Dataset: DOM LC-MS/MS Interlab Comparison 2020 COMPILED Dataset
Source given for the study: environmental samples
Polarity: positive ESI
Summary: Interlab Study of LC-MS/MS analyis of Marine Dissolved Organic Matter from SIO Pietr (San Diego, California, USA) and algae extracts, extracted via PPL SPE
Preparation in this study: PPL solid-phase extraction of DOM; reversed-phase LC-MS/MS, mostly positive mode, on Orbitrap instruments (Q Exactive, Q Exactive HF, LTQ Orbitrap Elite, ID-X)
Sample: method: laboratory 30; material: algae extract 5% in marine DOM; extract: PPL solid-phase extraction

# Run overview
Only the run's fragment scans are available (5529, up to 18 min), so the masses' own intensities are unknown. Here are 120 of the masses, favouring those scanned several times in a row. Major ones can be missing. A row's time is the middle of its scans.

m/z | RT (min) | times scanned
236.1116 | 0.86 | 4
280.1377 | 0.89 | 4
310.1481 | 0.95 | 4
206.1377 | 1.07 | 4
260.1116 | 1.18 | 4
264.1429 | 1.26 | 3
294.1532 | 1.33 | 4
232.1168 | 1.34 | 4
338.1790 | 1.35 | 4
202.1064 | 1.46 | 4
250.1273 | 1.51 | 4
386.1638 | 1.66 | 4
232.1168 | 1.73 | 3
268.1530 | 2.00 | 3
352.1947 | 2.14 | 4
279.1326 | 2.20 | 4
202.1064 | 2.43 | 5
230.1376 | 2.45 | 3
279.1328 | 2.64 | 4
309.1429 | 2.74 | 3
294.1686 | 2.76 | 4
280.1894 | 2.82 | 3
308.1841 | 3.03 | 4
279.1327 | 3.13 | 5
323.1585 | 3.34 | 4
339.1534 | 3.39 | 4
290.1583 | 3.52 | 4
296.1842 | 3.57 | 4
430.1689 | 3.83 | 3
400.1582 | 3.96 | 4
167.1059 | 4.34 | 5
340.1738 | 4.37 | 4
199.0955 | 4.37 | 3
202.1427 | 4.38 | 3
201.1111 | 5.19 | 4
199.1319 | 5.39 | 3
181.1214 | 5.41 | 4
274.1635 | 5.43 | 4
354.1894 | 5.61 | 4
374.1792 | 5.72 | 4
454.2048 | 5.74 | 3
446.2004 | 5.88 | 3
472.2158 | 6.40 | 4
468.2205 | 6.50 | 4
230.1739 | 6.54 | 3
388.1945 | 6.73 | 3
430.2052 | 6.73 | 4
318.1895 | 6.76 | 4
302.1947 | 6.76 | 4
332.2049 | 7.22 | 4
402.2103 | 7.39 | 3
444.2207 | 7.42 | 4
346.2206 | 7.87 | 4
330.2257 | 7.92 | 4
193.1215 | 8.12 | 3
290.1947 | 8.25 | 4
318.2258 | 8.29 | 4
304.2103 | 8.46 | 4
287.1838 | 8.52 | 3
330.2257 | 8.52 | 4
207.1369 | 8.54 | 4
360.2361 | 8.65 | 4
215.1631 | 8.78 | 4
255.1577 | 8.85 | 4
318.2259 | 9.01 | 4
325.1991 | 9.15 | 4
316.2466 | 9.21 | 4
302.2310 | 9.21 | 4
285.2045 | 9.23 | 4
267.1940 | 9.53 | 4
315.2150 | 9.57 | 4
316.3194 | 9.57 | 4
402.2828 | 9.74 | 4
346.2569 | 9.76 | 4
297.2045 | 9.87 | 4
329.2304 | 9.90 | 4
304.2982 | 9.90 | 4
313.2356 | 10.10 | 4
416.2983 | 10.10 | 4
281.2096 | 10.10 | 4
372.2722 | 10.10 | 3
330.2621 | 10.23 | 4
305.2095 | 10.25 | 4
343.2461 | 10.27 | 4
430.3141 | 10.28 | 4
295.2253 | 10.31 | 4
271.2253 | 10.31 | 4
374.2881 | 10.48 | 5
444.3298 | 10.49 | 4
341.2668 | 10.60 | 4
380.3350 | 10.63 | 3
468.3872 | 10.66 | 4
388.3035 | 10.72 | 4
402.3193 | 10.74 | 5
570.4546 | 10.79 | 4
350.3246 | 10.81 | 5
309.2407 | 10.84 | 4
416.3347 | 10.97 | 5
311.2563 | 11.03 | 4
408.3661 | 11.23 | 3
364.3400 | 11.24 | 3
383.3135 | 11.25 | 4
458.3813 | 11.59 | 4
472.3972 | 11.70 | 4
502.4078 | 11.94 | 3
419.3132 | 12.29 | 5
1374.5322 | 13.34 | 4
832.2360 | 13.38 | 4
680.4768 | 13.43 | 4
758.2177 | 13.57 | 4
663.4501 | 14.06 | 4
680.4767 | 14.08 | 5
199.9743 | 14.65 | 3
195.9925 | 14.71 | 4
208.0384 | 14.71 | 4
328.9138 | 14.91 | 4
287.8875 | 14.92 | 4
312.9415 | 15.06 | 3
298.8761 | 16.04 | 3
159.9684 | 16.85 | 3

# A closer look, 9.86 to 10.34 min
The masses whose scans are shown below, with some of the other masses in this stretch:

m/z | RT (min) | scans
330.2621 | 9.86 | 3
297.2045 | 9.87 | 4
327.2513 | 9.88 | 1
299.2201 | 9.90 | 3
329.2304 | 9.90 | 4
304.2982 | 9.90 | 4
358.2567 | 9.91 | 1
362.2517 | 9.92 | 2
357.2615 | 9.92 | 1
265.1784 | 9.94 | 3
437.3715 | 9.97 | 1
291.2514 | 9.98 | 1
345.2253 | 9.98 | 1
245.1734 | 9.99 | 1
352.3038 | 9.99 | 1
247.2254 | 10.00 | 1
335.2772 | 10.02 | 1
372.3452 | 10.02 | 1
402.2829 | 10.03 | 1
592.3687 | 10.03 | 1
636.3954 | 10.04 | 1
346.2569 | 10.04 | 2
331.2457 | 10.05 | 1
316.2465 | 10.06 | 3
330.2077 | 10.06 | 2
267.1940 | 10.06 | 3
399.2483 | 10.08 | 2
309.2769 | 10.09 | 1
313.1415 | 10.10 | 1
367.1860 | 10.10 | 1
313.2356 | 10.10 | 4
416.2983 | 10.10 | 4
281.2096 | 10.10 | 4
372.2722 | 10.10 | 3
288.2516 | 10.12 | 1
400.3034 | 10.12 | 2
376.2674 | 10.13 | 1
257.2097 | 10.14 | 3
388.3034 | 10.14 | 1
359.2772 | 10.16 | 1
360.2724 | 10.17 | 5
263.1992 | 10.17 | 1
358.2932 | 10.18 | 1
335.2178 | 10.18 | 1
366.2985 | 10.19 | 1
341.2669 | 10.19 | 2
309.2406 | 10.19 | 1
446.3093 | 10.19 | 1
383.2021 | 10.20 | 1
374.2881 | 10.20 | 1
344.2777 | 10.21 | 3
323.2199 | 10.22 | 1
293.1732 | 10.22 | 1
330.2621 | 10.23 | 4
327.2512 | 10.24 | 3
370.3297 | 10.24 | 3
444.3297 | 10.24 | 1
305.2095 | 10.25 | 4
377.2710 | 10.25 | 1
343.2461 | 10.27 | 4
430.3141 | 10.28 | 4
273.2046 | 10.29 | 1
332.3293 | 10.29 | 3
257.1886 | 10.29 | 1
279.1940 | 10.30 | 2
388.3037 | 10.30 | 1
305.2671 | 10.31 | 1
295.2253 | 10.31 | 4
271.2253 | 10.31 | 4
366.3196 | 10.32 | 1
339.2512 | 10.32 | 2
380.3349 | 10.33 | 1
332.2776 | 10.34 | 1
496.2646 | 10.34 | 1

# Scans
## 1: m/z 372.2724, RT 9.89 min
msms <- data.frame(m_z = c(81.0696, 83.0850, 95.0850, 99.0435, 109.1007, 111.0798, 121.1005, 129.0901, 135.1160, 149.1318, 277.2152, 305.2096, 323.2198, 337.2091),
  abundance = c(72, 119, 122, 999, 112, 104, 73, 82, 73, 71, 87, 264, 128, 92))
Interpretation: Likely formula C20H34O5 ([M+NH4]+, ion C20H38NO5+). Confidence 0.83.

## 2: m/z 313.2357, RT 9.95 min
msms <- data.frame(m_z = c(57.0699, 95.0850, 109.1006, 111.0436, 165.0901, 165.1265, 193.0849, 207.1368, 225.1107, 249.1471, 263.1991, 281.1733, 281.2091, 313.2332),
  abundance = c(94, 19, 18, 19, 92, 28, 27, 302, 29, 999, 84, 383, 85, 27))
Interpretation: The ion is C18H33O4+. Another ion of the same compound would help confirm this. Much of the strong signal is not assigned to this ion.

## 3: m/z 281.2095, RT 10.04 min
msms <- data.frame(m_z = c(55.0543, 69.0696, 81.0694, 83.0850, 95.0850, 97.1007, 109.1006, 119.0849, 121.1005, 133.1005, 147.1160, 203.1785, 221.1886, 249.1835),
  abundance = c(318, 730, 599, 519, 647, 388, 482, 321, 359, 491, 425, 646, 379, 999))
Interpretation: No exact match. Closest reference: Methyl jasmonate, CCC=CCC1C(=O)CCC1CC(=O)OC ([M+H]+ 225.1485), shifted by +56.0626 (+C4H8). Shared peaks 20, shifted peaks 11. Formula C17H28O3, [M+H]+. The link is tentative.

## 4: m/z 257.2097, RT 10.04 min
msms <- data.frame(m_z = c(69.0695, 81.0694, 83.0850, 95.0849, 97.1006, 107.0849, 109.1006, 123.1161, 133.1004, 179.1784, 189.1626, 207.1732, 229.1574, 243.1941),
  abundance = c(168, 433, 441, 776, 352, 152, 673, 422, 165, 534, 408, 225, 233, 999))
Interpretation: The ion is C15H29O3+. Confidence 1.00.

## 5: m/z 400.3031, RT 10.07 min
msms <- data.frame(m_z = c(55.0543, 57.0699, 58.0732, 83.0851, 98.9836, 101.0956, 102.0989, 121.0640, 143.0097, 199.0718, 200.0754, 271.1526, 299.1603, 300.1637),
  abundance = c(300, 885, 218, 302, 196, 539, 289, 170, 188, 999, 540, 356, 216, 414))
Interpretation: Likely formula C22H38O5 ([M+NH4]+, ion C22H42NO5+). Much of the strong signal is not assigned to this ion.

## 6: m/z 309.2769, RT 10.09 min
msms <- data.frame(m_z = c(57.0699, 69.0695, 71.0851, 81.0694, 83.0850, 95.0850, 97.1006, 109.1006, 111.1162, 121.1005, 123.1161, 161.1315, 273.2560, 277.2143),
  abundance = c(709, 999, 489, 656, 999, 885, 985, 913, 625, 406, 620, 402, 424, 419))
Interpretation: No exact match. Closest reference: FA 18:2 ([M+H]+ 281.2475), shifted by +28.0313 (+C2H4). (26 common, 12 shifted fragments) So [M+H]+ of C20H36O2. Likely change: C2H4 more (chain two carbons longer, or two methyls). The formula is firmer than the structure.

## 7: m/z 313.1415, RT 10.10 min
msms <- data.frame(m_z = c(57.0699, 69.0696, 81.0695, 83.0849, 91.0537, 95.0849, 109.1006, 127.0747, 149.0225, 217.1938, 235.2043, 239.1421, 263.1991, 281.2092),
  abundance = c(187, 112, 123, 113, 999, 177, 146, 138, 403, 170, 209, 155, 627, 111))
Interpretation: Precursor loses C2H2O3 to 239.1421. Tentatively Benzyl butyl phthalate, CCCCOC(=O)c1ccccc1C(=O)OCc1ccccc1 or a related isomer (C19H20O4, [M+H]+). Confidence 0.64.
Ranked candidates for C19H20O4 [M+H]+:
- Benzyl butyl phthalate, CCCCOC(=O)c1ccccc1C(=O)OCc1ccccc1, p=0.12
- something else, p=0.88

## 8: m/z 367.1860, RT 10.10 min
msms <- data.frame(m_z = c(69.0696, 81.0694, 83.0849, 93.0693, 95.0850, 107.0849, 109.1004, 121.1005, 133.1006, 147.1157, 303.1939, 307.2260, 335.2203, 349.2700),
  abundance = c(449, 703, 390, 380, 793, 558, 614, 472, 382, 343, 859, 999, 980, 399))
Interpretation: Fragments with one fitting formula: 121.1005 C9H13+, 109.1004 C8H13+, 107.0849 C8H11+, 95.0850 C7H11+, 81.0694 C6H9+. No confident formula. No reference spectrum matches.

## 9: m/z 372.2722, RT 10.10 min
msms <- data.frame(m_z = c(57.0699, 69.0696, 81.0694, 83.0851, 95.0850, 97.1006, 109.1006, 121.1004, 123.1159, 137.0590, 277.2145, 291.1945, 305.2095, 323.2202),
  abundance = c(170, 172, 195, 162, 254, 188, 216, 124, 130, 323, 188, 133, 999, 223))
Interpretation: Likely formula C20H34O5 ([M+NH4]+, ion C20H38NO5+). Confidence 0.99.

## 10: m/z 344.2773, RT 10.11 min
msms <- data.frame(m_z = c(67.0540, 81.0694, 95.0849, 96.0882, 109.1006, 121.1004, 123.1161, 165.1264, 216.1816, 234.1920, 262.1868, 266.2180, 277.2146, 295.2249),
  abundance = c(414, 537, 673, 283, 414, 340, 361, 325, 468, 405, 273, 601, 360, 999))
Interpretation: The ion is C19H38NO4+. This scan alone may not settle the call. Confidence 0.95.

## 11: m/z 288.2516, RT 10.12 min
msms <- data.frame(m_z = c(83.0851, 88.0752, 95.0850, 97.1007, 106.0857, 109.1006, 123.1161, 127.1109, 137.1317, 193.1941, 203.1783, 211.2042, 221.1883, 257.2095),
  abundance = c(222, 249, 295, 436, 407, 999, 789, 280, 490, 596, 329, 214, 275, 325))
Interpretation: The ion is C16H34NO3+. Confidence 1.00.

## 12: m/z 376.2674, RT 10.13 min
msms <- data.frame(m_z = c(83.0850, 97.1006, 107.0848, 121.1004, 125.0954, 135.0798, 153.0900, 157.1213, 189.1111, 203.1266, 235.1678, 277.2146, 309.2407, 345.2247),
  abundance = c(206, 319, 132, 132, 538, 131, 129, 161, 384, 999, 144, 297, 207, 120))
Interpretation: Precursor loses CH5N to 345.2247. Likely formula C19H34O6 ([M+NH4]+, ion C19H38NO6+). Confidence 0.87.

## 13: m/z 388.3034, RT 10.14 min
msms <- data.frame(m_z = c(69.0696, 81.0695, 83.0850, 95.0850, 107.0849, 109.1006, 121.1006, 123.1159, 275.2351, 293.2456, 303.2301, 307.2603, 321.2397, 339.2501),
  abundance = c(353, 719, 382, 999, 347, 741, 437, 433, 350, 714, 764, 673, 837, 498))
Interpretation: Likely formula C21H38O5 ([M+NH4]+, ion C21H42NO5+). Confidence 0.97.

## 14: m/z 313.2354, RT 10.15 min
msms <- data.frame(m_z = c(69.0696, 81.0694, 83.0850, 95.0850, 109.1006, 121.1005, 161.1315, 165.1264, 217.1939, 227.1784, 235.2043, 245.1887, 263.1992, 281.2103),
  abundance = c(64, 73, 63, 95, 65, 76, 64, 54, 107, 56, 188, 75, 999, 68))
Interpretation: Tentatively the lipid FA 17:2;O2 methyl ester (C18H32O4, [M+H]+). Confidence 0.53.

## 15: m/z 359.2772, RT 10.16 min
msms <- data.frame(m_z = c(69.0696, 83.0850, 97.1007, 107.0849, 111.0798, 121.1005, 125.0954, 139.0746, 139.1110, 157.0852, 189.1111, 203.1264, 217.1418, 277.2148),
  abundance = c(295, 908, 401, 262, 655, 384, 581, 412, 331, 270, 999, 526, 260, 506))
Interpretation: The ion is C20H39O5+. Another ion of the same compound would help confirm this. Confidence 0.98.

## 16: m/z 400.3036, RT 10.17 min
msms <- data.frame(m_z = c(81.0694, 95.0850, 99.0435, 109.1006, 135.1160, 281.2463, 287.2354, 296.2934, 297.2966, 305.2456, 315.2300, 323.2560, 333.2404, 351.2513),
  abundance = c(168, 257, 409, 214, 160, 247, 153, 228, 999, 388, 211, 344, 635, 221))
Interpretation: The ion is C22H42NO5+. Confidence 0.99.

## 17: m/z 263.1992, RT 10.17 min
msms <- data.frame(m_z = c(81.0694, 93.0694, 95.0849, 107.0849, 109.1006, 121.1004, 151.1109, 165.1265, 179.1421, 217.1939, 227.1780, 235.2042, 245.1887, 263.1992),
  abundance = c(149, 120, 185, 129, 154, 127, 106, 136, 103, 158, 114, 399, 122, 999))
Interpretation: Comes out with scan 3, and the two masses fit one molecule, C17H28O3, as [M+H]+ there and [M+H-H2O]+ here. The ion is then C17H27O2+.

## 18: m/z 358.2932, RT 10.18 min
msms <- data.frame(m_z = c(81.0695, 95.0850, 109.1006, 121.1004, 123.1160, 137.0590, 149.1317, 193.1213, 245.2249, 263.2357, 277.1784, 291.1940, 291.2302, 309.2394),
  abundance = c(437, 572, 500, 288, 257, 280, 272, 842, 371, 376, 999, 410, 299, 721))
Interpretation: Likely formula C20H36O4 ([M+NH4]+, ion C20H40NO4+). Confidence 0.80.

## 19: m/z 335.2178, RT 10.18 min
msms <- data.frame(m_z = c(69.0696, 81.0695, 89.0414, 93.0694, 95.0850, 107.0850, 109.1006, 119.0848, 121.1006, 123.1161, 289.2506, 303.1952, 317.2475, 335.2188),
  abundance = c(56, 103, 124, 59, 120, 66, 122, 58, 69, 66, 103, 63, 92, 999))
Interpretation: Likely formula C18H32O4 ([M+Na]+, ion C18H32NaO4+). Another ion of the same compound would help confirm this. Confidence 0.80.

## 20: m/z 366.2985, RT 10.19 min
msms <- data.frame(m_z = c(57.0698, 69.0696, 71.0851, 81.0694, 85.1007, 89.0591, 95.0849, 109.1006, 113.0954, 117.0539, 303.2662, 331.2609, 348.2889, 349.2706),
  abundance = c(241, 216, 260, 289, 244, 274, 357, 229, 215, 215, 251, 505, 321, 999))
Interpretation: Precursor loses H2O to 348.2889, H2O + NH3 to 331.2609. The ion is C22H40NO3+. Confidence 0.99.

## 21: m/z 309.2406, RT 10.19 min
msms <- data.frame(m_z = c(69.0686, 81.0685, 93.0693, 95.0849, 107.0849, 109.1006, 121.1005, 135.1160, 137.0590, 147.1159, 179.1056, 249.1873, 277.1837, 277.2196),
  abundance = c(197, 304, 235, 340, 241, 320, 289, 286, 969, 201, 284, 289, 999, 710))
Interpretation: The ion is C19H33O3+. Confidence 1.00.

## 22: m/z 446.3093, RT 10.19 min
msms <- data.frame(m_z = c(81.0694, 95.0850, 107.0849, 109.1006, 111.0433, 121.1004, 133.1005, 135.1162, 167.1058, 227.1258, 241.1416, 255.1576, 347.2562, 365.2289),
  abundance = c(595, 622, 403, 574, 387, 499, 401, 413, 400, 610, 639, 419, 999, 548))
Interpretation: Likely formula C23H40O7 ([M+NH4]+, ion C23H44NO7+). Confidence 0.86.

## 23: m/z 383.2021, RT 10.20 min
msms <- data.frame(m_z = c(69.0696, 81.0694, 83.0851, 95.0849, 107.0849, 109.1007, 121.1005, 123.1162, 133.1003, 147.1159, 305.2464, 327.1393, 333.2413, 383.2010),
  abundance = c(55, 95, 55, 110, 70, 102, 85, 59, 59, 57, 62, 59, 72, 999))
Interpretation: Precursor loses C4H8 to 327.1393. Tentatively Tributyl citrate, CCCCOC(=O)CC(O)(CC(=O)OCCCC)C(=O)OCCCC or a related isomer (C18H32O7, [M+Na]+). Confidence 0.53.
Ranked candidates for C18H32O7 [M+Na]+:
- Tributyl citrate, CCCCOC(=O)CC(O)(CC(=O)OCCCC)C(=O)OCCCC, p=0.35
- tris(2-methylpropyl) 2-hydroxypropane-1,2,3-tricarboxylate, CC(C)COC(=O)CC(O)(CC(=O)OCC(C)C)C(=O)OCC(C)C, p=0.04
- something else, p=0.61

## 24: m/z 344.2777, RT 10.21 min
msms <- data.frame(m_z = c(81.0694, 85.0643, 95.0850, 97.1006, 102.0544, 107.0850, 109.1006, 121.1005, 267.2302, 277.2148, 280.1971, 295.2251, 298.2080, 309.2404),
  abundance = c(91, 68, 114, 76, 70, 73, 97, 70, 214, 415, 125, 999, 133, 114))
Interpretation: Precursor loses H2O + NH3 to 309.2404. Tentatively methyl 7,12-dioxooctadecanoate, CCCCCCC(=O)CCCCC(=O)CCCCCC(=O)OC or a related isomer (C19H34O4, [M+NH4]+). Confidence 0.51.

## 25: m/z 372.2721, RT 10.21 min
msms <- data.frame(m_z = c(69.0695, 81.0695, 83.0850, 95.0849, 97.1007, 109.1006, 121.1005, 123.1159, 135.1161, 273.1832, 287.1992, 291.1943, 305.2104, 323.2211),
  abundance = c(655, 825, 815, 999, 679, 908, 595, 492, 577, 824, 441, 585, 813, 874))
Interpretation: Best ion formula, uncertain: C20H38NO5+. Confidence 0.81.

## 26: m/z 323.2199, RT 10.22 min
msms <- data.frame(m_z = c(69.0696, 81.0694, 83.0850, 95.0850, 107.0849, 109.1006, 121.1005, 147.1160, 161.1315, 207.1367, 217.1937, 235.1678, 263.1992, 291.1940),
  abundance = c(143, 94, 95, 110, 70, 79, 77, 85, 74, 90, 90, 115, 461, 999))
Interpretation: The ion is C19H31O4+. Confidence 0.99.

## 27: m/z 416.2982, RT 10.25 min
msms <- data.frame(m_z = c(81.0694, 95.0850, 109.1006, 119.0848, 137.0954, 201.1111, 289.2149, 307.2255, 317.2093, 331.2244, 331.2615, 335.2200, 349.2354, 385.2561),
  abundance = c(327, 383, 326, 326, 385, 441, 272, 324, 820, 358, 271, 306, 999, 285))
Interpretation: Precursor loses CH5N to 385.2561. Likely formula C22H38O6 ([M+NH4]+, ion C22H42NO6+). Confidence 0.87.

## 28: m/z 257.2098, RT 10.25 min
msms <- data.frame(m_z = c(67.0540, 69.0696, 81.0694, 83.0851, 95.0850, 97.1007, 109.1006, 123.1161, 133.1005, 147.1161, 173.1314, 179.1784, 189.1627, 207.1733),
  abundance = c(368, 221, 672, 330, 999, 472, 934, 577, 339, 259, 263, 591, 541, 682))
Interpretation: The ion is C15H29O3+. Confidence 1.00.

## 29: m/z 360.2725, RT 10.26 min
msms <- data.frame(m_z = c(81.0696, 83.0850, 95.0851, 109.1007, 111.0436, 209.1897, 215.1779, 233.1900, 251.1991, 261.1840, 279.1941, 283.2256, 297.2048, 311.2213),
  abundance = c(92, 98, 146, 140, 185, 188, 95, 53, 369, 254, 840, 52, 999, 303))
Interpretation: Likely formula C19H34O5 ([M+NH4]+, ion C19H38NO5+). Confidence 0.97.

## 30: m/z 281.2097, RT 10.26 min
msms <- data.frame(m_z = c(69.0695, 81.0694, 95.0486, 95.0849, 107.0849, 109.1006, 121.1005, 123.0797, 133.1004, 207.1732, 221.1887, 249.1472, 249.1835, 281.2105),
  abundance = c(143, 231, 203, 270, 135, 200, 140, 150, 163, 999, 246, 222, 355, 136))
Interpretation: Level 3: related to the [M+H]+ ion of Methyl jasmonate, CCC=CCC1C(=O)CCC1CC(=O)OC, with +C4H8 (+56.0626 Da). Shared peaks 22, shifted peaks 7. Ion C17H29O3+, neutral C17H28O3. Treat the relationship as a lead only.

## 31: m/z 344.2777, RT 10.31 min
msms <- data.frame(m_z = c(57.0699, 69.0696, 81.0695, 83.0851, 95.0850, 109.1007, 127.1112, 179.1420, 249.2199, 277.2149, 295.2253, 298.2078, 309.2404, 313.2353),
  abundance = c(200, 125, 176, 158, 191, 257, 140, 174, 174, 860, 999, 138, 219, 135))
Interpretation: The ion is C19H38NO4+. Confidence 1.00. Class: Fatty Acyls.

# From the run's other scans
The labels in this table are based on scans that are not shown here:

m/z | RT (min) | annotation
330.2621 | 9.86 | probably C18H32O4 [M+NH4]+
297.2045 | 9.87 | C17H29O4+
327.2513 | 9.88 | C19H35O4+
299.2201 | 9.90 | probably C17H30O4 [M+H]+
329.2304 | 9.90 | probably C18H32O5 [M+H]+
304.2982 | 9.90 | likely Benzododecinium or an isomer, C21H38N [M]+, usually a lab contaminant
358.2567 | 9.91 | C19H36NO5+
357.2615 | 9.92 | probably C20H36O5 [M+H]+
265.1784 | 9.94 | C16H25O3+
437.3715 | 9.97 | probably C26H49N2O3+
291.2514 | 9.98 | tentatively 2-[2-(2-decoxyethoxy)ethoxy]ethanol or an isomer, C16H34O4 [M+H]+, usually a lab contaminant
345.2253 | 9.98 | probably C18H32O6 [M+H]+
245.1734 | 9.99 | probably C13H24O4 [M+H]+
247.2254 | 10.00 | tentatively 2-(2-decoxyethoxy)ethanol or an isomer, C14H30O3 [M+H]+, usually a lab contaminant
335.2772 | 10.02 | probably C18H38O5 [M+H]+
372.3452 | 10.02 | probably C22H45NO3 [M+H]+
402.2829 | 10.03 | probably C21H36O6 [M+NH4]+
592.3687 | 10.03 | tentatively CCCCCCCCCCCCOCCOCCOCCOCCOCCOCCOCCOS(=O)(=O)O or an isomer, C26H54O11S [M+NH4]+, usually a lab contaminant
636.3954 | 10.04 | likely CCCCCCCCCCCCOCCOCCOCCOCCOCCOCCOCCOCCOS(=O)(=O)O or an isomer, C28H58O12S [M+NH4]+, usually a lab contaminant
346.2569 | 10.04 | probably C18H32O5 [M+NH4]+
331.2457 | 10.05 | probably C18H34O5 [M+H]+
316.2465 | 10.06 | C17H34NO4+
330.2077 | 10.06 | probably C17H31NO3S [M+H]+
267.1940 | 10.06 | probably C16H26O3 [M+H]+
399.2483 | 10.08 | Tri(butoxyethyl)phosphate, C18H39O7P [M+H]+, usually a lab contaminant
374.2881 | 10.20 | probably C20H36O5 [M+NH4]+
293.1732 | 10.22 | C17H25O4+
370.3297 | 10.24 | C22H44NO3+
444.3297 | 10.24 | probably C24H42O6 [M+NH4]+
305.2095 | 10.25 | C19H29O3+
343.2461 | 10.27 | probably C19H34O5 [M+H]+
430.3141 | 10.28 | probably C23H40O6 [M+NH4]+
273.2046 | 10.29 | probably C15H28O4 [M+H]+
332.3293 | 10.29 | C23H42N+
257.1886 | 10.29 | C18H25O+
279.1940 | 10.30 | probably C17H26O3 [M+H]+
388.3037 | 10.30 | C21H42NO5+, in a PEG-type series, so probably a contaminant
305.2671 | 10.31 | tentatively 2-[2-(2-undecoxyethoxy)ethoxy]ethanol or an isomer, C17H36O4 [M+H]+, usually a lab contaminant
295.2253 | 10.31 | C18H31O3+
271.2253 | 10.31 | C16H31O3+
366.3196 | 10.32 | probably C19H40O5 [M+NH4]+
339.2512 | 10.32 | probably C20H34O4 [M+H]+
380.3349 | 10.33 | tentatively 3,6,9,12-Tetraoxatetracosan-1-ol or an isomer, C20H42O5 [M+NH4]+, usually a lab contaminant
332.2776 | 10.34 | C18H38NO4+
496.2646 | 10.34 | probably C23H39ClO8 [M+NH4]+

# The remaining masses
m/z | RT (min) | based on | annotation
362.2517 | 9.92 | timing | probably [M+NH4]+ of the molecule that gives 345.2253 (C18H32O6)
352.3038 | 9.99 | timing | probably [M+NH4]+ of the molecule that gives 335.2772 (C18H38O5)
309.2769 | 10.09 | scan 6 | probably C20H36O2 [M+H]+
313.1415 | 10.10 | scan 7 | tentatively Benzyl butyl phthalate or an isomer, C19H20O4 [M+H]+, usually a lab contaminant
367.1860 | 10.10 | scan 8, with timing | probably [M+K]+ of the molecule that gives 346.2569 (C18H32O5)
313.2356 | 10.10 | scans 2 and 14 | tentatively FA 17:2;O2 methyl ester, C18H32O4 [M+H]+
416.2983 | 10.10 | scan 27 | probably C22H38O6 [M+NH4]+
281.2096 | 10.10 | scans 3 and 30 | probably C17H28O3 [M+H]+
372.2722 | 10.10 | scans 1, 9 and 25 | probably C20H34O5 [M+NH4]+
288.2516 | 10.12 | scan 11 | C16H34NO3+
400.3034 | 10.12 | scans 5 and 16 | probably C22H38O5 [M+NH4]+ (the spectrum may be mixed)
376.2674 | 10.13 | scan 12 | probably C19H34O6 [M+NH4]+
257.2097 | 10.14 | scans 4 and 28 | C15H29O3+
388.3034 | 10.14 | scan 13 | probably C21H38O5 [M+NH4]+
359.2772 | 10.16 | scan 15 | probably C20H39O5+
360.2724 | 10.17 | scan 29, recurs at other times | probably C19H34O5 [M+NH4]+ (perhaps background, or a peak's tail)
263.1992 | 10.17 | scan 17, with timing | probably [M+H-H2O]+ of the molecule that gives 281.2096 (C17H28O3)
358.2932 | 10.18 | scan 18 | probably C20H36O4 [M+NH4]+
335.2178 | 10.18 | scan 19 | probably C18H32O4 [M+Na]+
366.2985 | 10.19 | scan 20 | C22H40NO3+
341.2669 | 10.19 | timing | probably [M+H]+ of the molecule that gives 358.2932 (C20H36O4)
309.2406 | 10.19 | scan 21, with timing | probably [M+H-H2O]+ of the molecule that gives 344.2777 (tentatively methyl 7,12-dioxooctadecanoate or an isomer), though it lies in a PEG-type series
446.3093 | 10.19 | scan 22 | probably C23H40O7 [M+NH4]+
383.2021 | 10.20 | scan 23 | tentatively Tributyl citrate or an isomer, C18H32O7 [M+Na]+, usually a lab contaminant
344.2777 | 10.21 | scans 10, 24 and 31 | tentatively methyl 7,12-dioxooctadecanoate or an isomer, C19H34O4 [M+NH4]+, though it lies in a PEG-type series
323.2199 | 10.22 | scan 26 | C19H31O4+
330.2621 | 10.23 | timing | probably [M+NH4]+ of the molecule that gives 335.2178 (C18H32O4)
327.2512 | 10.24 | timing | probably [M+H]+ of the molecule that gives 344.2777 (tentatively methyl 7,12-dioxooctadecanoate or an isomer), though it lies in a PEG-type series
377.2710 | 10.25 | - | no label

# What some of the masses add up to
- At 9.98 min, 2 masses probably come from one molecule, C18H32O6: 345.2253 [M+H]+ and 362.2517 [M+NH4]+.
- At 10.02 min, 2 masses probably come from one molecule, C18H38O5: 335.2772 [M+H]+ and 352.3038 [M+NH4]+.
- At 10.04 min, 2 masses probably come from one molecule, C18H32O5: 346.2569 [M+NH4]+ and 367.1860 [M+K]+.
- At 10.10 min, 2 masses probably come from one molecule, C17H28O3: 281.2096 [M+H]+ and 263.1992 [M+H-H2O]+.
- At 10.18 min, 2 masses probably come from one molecule, C20H36O4: 358.2932 [M+NH4]+ and 341.2669 [M+H]+.
- At 10.18 min, 2 masses probably come from one molecule, C18H32O4: 335.2178 [M+Na]+ and 330.2621 [M+NH4]+.
- At 10.21 min, 3 masses probably come from one molecule, tentatively methyl 7,12-dioxooctadecanoate or an isomer (C19H34O4), though it lies in a PEG-type series: 344.2777 [M+NH4]+, 327.2512 [M+H]+ and 309.2406 [M+H-H2O]+.